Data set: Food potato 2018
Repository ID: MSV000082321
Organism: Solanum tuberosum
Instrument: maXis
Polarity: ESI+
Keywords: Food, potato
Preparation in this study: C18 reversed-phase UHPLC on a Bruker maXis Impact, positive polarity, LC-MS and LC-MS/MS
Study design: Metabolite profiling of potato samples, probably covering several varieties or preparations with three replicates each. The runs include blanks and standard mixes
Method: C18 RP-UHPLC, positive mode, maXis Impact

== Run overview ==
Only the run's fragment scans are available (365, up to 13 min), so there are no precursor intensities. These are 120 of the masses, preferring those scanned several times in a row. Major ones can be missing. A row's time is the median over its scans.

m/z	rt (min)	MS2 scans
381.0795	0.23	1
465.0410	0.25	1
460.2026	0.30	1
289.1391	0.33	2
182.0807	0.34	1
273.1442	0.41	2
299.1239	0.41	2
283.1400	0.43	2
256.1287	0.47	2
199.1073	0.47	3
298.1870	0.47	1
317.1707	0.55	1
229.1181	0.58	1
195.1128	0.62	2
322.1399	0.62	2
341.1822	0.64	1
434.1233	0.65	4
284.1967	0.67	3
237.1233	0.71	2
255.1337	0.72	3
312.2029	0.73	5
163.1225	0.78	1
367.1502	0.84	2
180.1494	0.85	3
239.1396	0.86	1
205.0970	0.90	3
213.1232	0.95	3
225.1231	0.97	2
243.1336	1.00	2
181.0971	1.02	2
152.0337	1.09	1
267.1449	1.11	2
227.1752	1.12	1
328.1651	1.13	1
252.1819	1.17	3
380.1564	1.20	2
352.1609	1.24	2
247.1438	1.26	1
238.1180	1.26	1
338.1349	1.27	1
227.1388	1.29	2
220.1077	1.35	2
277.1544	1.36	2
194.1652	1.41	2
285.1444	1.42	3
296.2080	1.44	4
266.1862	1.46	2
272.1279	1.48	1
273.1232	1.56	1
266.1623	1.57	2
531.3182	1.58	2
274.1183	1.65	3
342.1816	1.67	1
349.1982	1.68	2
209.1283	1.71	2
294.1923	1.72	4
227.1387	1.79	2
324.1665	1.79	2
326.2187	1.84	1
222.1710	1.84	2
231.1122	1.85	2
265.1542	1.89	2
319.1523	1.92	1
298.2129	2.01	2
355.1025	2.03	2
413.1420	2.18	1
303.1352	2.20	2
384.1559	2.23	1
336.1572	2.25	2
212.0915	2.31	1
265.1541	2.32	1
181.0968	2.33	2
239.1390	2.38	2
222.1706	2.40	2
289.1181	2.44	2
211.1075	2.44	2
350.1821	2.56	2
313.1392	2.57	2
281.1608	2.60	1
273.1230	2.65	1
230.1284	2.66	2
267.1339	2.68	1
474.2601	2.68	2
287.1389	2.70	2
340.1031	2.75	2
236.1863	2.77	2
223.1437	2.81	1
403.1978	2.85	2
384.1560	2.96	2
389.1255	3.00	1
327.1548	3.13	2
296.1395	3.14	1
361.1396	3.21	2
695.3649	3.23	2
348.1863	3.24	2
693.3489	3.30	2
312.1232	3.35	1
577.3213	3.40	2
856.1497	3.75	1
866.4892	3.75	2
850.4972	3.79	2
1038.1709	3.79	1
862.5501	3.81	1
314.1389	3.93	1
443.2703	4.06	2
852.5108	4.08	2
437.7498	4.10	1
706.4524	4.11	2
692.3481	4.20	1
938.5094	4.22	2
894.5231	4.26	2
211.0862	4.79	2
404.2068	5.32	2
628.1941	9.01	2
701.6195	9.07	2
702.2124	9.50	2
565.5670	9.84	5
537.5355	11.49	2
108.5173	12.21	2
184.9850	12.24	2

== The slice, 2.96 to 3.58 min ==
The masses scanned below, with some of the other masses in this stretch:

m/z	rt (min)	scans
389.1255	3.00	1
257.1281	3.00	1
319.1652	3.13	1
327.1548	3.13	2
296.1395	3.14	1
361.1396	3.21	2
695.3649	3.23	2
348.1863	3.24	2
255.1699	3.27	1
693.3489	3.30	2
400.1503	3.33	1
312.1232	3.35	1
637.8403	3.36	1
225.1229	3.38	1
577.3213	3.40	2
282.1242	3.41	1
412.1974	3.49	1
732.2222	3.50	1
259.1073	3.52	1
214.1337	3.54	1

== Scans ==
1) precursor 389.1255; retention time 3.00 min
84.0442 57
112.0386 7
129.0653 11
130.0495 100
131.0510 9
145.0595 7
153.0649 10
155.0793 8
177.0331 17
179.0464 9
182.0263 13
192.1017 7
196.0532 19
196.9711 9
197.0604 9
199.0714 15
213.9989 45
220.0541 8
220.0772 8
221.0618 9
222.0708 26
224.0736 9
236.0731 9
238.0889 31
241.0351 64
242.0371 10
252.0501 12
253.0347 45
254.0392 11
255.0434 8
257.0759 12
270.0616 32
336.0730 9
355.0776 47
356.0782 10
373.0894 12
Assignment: Fragments with one fitting formula: 145.0595 C5H9N2O3+, 130.0495 C5H8NO3+, 129.0653 C5H9N2O2+, 112.0386 C5H6NO2+, 84.0442 C4H6NO+. Commonly read as 84.0442 (glutamate or glutamine fragment), though other structures fit.

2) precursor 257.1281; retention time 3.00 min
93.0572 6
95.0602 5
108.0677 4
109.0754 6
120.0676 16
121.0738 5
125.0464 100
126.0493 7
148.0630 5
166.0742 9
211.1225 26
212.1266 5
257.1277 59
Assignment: The ion is C15H17N2O2+. Likely class: Carboxylic acids and derivatives.
Fragment ions:
95.0602 C5H7N2+
109.0754 C6H9N2+
120.0676 C7H8N2+•
125.0464 C6H7NO2+•
211.1225 C14H15N2+ loss of CH2O2
257.1277 C15H17N2O2+ precursor

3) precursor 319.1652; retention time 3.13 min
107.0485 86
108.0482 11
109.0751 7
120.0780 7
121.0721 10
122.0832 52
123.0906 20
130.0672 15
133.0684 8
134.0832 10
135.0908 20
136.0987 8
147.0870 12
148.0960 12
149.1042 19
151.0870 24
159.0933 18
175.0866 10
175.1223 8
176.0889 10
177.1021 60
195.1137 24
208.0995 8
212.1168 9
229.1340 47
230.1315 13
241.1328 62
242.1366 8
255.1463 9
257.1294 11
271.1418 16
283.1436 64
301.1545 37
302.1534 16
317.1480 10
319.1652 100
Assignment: C17H23N2O4+; most likely C17H22N2O4 as [M+H]+. No structure assigned.
Fragment ions:
107.0485 C7H7O+
109.0751 C6H9N2+
122.0832 C7H10N2+•
123.0906 C7H11N2+
134.0832 C8H10N2+•
135.0908 C8H11N2+
148.0960 C6H14NO3+
151.0870 C8H11N2O+
175.0866 C10H11N2O+
175.1223 C11H15N2+
177.1021 C10H13N2O+
241.1328 C15H17N2O+ loss of C2H6O3
255.1463 C13H21NO4+•
271.1418 C16H19N2O2+ loss of CH4O2
283.1436 C17H19N2O2+ loss of 2 H2O
301.1545 C17H21N2O3+ loss of H2O
319.1652 C17H23N2O4+ precursor

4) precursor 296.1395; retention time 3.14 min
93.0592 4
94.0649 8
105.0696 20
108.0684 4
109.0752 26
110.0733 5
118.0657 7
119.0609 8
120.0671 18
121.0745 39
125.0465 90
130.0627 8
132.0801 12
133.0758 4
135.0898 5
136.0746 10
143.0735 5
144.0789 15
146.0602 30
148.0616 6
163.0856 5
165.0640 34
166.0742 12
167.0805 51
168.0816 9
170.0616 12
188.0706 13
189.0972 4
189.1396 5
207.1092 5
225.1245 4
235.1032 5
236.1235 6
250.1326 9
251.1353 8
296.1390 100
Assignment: C17H18N3O2+; most likely C17H17N3O2 as [M+H]+. No structure assigned.
Fragment ions:
94.0649 C6H8N+
105.0696 C8H9+
109.0752 C6H9N2+
119.0609 C7H7N2+
120.0671 C7H8N2+•
125.0465 C6H7NO2+•
132.0801 C9H10N+
133.0758 C8H9N2+
136.0746 C8H10NO+
146.0602 C9H8NO+
163.0856 C9H11N2O+
167.0805 C8H11N2O2+
188.0706 C11H10NO2+
250.1326 C16H16N3+ loss of CH2O2
296.1390 C17H18N3O2+ precursor

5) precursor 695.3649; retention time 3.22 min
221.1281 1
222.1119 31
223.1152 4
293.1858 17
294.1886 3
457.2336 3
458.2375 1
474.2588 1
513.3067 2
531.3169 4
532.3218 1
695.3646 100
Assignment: C37H51N4O9+; most likely C37H50N4O9 as [M+H]+. No structure assigned. Likely class: Phenols.
Candidates for C37H50N4O9 [M+H]+, with the chance of each:
NCCCN(CCCCN(CCCNC(=O)CCc1ccc(O)c(O)c1)C(=O)CCc1ccc(O)c(O)c1)C(=O)CCc1ccc(O)c(O)c1: 0.19
O=C(CCc1ccc(O)c(O)c1)NCCCNCCCCN(CCCNC(=O)CCc1ccc(O)c(O)c1)C(=O)CCc1ccc(O)c(O)c1 (in silico): 0.19
none of these: 0.62
Fragment ions:
221.1281 C12H17N2O2+
222.1119 C12H16NO3+
293.1858 C16H25N2O3+
474.2588 C25H36N3O6+
695.3646 C37H51N4O9+ precursor

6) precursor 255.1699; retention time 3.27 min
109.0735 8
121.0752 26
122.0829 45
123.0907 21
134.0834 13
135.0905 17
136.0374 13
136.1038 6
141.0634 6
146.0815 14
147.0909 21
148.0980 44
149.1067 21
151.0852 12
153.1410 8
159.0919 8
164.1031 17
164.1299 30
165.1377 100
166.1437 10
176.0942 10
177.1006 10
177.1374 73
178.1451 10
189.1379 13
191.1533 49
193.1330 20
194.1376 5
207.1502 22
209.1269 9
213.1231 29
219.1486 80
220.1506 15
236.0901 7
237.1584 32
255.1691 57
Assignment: C13H23N2O3+; most likely C13H22N2O3 as [M+H]+. No structure assigned.
Fragment ions:
121.0752 C7H9N2+
122.0829 C7H10N2+•
123.0907 C7H11N2+
134.0834 C8H10N2+•
135.0905 C8H11N2+
146.0815 C6H12NO3+
148.0980 C9H12N2+•
149.1067 C9H13N2+
151.0852 C8H11N2O+
159.0919 C10H11N2+
164.1299 C10H16N2+•
165.1377 C10H17N2+ loss of C3H6O3
176.0942 C10H12N2O+•
177.1006 C10H13N2O+
177.1374 C11H17N2+ loss of C2H6O3
189.1379 C12H17N2+
191.1533 C12H19N2+ loss of CH2O2 + H2O
193.1330 C11H17N2O+ loss of C2H6O2
209.1269 C11H17N2O2+ loss of C2H6O
213.1231 C10H17N2O3+ loss of C3H6
219.1486 C13H19N2O+ loss of 2 H2O
237.1584 C13H21N2O2+ loss of H2O
255.1691 C13H23N2O3+ precursor

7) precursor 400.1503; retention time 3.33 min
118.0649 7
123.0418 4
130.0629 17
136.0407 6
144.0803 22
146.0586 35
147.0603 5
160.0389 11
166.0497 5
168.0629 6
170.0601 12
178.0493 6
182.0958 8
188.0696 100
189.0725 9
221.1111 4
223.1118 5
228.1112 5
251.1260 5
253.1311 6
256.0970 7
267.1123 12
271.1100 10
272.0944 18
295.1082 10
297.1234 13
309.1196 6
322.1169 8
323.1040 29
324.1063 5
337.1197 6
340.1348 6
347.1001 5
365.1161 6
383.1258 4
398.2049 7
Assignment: C20H22N3O6+; most likely C20H21N3O6 as [M+H]+. No structure assigned.
Fragment ions:
118.0649 C8H8N+
144.0803 C10H10N+
146.0586 C9H8NO+
160.0389 C9H6NO2+
166.0497 C8H8NO3+
170.0601 C11H8NO+
178.0493 C9H8NO3+
182.0958 C13H12N+
188.0696 C11H10NO2+
223.1118 C16H15O+
228.1112 C13H14N3O+
251.1260 C14H19O4+
256.0970 C15H14NO3+
267.1123 C16H15N2O2+
271.1100 C18H13N3+•
272.0944 C18H12N2O+•
295.1082 C17H15N2O3+
297.1234 C17H17N2O3+
322.1169 C18H16N3O3+ loss of C2H6O3
347.1001 C20H15N2O4+ loss of 2 H2O + NH3

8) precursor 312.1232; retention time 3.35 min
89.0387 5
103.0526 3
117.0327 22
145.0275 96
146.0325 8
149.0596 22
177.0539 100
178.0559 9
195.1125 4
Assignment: The ion is C18H18NO4+.
Fragment ions:
89.0387 C7H5+
117.0327 C8H5O+
145.0275 C9H5O2+
149.0596 C9H9O2+
177.0539 C10H9O3+

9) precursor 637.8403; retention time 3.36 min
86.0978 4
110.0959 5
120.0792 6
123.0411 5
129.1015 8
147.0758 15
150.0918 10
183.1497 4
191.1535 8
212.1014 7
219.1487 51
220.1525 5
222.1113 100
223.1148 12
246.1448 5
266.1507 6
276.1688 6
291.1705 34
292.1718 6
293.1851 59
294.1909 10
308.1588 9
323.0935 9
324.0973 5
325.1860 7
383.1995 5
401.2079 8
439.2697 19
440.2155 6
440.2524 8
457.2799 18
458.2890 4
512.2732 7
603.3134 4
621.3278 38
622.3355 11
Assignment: Fragments with one fitting formula: 147.0758 C5H11N2O3+, 110.0959 C7H12N+.

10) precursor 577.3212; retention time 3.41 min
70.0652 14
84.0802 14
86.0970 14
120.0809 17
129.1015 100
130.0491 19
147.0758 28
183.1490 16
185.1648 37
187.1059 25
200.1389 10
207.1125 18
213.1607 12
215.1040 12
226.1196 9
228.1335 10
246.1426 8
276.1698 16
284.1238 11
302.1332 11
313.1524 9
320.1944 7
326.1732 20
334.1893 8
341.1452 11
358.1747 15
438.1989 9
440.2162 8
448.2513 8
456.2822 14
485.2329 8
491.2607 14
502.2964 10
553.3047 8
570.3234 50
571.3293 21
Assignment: Fragments with one fitting formula: 147.0758 C5H11N2O3+, 130.0491 C5H8NO3+, 120.0809 C8H10N+, 84.0802 C5H10N+, 70.0652 C4H8N+. Commonly read as 120.0809 (phenylalanine immonium), though other structures fit.

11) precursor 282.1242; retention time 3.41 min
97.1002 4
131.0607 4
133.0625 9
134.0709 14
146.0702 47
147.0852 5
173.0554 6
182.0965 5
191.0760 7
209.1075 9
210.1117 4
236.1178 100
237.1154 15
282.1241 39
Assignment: [M+H]+ of C16H15N3O2, probably 2-(1H-benzimidazol-2-ylamino)-3-phenylpropanoic acid, O=C(O)C(Cc1ccccc1)Nc1nc2ccccc2[nH]1.
Candidates for C16H15N3O2 [M+H]+, with the chance of each:
2-(1H-benzimidazol-2-ylamino)-3-phenylpropanoic acid, O=C(O)C(Cc1ccccc1)Nc1nc2ccccc2[nH]1: 0.75
2-(3-benzyl-2-iminobenzimidazol-1-yl)acetic acid, N=c1n(CC(=O)O)c2ccccc2n1Cc1ccccc1: 0.04
none of these: 0.21
Fragment ions:
131.0607 C8H7N2+
134.0709 C7H8N3+ (*Nc1nc2ccccc2[nH]1)
146.0702 C8H8N3+
182.0965 C13H12N+
209.1075 C14H13N2+ loss of C2H3NO2
236.1178 C15H14N3+ loss of CH2O2
282.1241 C16H16N3O2+ precursor

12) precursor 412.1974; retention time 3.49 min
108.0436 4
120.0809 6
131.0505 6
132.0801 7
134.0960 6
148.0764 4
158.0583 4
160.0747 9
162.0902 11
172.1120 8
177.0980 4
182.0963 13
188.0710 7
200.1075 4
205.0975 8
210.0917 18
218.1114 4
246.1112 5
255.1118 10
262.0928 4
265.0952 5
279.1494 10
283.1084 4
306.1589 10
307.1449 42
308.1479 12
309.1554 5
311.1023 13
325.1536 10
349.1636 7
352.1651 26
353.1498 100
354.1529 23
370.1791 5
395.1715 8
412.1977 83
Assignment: C21H26N5O4+; most likely C21H25N5O4 as [M+H]+. No structure assigned.
Fragment ions:
120.0809 C8H10N+
132.0801 C9H10N+
134.0960 C9H12N+
160.0747 C10H10NO+
162.0902 C10H12NO+
172.1120 C12H14N+
182.0963 C13H12N+
205.0975 C11H13N2O2+
210.0917 C14H12NO+
246.1112 C14H16NO3+
255.1118 C15H15N2O2+
265.0952 C16H13N2O2+
279.1494 C18H19N2O+
306.1589 C19H20N3O+
309.1554 C14H21N4O4+
311.1023 C17H15N2O4+
325.1536 C19H21N2O3+ loss of C2H5N3O
349.1636 C20H21N4O2+ loss of CH5NO2
352.1651 C20H22N3O3+ loss of CH4N2O
353.1498 C20H21N2O4+ loss of CH5N3
395.1715 C21H23N4O4+ loss of NH3
412.1977 C21H26N5O4+ precursor

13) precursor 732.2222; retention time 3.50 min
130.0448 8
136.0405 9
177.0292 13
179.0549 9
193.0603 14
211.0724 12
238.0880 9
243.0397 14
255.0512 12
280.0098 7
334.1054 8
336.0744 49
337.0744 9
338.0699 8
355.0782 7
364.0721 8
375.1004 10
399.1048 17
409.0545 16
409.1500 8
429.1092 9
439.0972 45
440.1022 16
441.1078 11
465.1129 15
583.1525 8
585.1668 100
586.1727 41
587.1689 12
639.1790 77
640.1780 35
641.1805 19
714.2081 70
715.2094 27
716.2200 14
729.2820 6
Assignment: Losses from the precursor: H2O to 714.2081. Tentative formulas, best first: C40H34N3O11+, score 0.12; C33H38N3O16+, score 0.11.

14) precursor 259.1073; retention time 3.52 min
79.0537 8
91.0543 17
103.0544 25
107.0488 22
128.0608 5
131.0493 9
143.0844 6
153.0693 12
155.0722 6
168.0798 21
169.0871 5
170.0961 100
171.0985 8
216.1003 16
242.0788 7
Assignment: C14H15N2O3+; most likely C14H14N2O3 as [M+H]+. No structure assigned.
Candidates for C14H14N2O3 [M+H]+, with the chance of each:
NC(=O)c1cccn1C(Cc1ccccc1)C(=O)O (in silico): 0.09
NC(=O)c1ccn(C(Cc2ccccc2)C(=O)O)c1 (in silico): 0.08
none of these: 0.83
Fragment ions:
79.0537 C6H7+
91.0543 C7H7+
103.0544 C8H7+
107.0488 C7H7O+
131.0493 C9H7O+
143.0844 C11H11+
153.0693 C12H9+
168.0798 C12H10N+ loss of C2H5NO3
170.0961 C12H12N+ loss of C2H3NO3
216.1003 C13H14NO2+ loss of HNCO

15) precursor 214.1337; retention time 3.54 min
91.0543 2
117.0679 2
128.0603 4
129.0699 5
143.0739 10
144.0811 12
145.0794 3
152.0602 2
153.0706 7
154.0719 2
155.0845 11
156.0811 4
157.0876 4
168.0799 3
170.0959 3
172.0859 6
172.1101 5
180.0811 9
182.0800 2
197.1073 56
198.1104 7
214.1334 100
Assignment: C13H16N3+; most likely C13H15N3 as [M+H]+. No structure assigned.
Fragment ions:
129.0699 C10H9+ loss of C3H7N3
144.0811 C10H10N+ loss of C3H6N2
155.0845 C12H11+ loss of CH5N3
156.0811 C11H10N+ loss of C2H6N2
168.0799 C12H10N+ loss of CH6N2
170.0959 C12H12N+ loss of CH4N2
172.0859 C10H10N3+ loss of C3H6
197.1073 C13H13N2+ loss of NH3
214.1334 C13H16N3+ precursor

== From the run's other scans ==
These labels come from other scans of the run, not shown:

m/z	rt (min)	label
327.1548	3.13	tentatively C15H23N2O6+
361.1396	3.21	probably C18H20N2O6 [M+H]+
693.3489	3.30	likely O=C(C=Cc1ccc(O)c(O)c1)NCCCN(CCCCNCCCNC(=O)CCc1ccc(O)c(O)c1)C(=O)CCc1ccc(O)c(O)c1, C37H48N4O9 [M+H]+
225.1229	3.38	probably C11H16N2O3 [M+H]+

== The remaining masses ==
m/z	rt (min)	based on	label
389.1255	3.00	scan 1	unknown
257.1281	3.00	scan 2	C15H17N2O2+
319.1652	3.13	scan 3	probably C17H22N2O4 [M+H]+
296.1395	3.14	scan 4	probably C17H17N3O2 [M+H]+
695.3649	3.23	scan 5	probably C37H50N4O9 [M+H]+
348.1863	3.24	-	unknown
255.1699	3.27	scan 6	probably C13H22N2O3 [M+H]+
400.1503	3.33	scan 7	probably C20H21N3O6 [M+H]+
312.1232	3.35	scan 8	C18H18NO4+
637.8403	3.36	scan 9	unknown
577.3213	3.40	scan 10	unknown
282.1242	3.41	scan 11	likely 2-(1H-benzimidazol-2-ylamino)-3-phenylpropanoic acid, C16H15N3O2 [M+H]+
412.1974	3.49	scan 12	probably C21H25N5O4 [M+H]+
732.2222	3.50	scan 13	unknown
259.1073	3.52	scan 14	probably C14H14N2O3 [M+H]+
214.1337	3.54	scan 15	probably C13H15N3 [M+H]+